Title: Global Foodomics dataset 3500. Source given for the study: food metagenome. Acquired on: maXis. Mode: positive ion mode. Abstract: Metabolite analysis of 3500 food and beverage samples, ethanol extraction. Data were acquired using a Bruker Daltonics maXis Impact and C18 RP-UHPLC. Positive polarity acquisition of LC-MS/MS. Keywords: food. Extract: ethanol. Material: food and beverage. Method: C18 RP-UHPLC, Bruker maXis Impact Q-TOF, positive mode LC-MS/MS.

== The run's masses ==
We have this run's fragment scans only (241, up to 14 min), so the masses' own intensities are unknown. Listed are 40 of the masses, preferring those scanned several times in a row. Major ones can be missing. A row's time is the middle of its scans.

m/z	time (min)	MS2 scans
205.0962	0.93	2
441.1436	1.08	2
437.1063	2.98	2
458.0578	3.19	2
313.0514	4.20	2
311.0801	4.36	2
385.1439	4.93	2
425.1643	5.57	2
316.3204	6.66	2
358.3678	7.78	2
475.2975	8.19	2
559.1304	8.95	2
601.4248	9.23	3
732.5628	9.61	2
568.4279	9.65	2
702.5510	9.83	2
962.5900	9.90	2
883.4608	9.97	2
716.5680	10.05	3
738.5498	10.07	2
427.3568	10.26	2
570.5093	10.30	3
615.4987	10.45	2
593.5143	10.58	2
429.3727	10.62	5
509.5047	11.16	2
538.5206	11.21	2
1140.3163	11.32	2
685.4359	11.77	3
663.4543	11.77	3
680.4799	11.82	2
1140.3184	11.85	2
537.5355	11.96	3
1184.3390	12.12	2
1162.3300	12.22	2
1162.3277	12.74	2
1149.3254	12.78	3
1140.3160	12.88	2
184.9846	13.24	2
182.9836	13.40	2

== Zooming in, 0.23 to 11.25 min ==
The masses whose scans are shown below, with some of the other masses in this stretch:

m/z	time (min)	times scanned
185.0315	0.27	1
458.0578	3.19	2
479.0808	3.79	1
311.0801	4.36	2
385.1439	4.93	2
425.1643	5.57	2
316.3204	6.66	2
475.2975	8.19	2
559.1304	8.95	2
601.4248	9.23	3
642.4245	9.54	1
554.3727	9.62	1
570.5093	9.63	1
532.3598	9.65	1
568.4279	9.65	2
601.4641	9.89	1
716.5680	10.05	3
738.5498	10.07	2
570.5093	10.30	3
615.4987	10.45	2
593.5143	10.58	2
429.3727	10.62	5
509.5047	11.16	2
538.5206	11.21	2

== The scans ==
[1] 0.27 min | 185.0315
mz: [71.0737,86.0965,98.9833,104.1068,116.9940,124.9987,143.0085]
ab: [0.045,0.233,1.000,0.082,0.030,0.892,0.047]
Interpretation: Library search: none. No formula scored well.

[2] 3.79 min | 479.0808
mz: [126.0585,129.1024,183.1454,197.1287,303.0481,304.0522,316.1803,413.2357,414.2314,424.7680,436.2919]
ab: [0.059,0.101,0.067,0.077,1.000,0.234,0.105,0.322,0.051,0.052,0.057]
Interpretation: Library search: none. No formula scored well. Precursor loses C6H8O6 to 303.0481. Low-mass fragments fit 129.1024 C6H13N2O+.

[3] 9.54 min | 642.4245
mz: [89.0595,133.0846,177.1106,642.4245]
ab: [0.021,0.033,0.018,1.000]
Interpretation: Tentative composition C31H64NO10S+. (p = 0.64).
Possible structures for C31H60O10S [M+NH4]+ (probability):
- CC(=O)SCCCCCCCCCCCOCCOCCOCCOCCOCCOCCOCC(=O)OC(C)(C)C 0.35
- not listed 0.65
Annotated peaks:
- 89.0595: C4H9O2+
- 133.0846: C6H13O3+
- 177.1106: C8H17O4+
- 642.4245: precursor

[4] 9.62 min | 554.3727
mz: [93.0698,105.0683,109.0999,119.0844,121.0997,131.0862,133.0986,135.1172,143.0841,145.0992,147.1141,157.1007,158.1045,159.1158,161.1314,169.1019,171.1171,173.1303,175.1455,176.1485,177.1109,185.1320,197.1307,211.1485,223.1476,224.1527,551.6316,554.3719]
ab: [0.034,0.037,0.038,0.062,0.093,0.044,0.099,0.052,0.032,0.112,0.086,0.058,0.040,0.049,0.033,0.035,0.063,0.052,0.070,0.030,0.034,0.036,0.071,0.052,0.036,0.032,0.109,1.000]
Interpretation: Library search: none. No formula scored well. Low-mass fragments fit 161.1314 C12H17+, 159.1158 C12H15+, 157.1007 C12H13+, 143.0841 C11H11+, 121.0997 C9H13+, 119.0844 C9H11+, 109.0999 C8H13+, 93.0698 C7H9+.

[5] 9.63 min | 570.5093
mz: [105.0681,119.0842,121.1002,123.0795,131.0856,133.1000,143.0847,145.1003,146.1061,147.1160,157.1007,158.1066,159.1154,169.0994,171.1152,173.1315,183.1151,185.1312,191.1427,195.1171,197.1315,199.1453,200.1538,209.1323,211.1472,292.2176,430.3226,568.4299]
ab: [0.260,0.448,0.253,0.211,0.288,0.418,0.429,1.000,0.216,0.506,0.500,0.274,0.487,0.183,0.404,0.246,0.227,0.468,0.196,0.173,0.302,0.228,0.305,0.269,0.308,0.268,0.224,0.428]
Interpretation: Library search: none. Ranked ion formulas (unconfirmed): C34H68NO5+ 0.81. The first would be C34H64O5 as [M+NH4]+. If C34H68NO5+: assigned product ions: 211.1472 C16H19+, 209.1323 C16H17+, 197.1315 C15H17+, 191.1427 C13H19O+, 185.1312 C14H17+, 183.1151 C14H15+, 173.1315 C13H17+, 171.1152 C13H15+, 169.0994 C13H13+, 159.1154 C12H15+, 157.1007 C12H13+, 147.1160 C11H15+, 145.1003 C11H13+, 143.0847 C11H11+, 133.1000 C10H13+, 131.0856 C10H11+, 123.0795 C8H11O+, 121.1002 C9H13+, 119.0842 C9H11+.

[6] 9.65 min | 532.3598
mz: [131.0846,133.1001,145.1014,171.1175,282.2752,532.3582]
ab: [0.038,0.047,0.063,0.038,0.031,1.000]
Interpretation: Tentative composition C32H48F2NO3+. (p = 0.53).
Annotated peaks:
- 131.0846: C10H11+
- 133.1001: C10H13+
- 145.1014: C8H14FO+
- 171.1175: C10H16FO+
- 532.3582: precursor

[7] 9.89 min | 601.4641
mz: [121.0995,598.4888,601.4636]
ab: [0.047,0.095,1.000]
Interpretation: Tentative composition C38H63O5+. The selected precursor is its M+2 isotope peak.

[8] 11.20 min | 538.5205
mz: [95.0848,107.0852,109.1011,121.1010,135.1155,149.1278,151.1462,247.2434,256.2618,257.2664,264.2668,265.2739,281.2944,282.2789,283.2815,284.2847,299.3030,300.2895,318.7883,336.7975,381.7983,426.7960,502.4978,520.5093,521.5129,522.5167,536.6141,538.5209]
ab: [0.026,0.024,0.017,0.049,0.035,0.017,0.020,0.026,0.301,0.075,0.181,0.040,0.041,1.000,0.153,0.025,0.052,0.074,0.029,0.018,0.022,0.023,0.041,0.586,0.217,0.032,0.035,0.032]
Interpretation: A weak lead: Cer 34:1;O2, C34H67NO3, [M+H]+. (p = 0.62).
Annotated peaks:
- 121.1010: C9H13+
- 256.2618: C16H34NO+
- 264.2668: C18H34N+
- 282.2789: C18H36NO+
- 300.2895: C18H38NO2+
- 502.4978: C34H64NO+ (2 H2O lost)
- 538.5209: precursor

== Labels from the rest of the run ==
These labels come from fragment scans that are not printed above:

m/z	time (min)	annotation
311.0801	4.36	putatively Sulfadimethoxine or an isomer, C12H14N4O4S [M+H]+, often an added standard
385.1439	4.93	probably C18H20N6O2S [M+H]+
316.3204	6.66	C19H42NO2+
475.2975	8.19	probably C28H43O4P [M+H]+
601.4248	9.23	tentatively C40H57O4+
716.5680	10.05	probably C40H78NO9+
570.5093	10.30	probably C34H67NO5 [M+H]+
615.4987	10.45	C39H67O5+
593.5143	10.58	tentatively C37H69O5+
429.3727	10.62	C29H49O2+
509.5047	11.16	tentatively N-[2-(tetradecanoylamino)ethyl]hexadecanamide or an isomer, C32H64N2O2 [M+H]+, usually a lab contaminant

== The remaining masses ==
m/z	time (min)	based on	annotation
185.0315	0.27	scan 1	not assigned
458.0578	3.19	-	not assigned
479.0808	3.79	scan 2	not assigned
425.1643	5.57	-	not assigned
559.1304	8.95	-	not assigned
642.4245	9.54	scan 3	tentatively C31H64NO10S+
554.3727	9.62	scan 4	not assigned
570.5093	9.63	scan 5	not assigned
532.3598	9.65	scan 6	tentatively C32H48F2NO3+
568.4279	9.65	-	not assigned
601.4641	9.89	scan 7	perhaps an isotope peak of C38H63O5+
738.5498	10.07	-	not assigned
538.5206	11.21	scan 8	tentatively Cer 34:1;O2, C34H67NO3 [M+H]+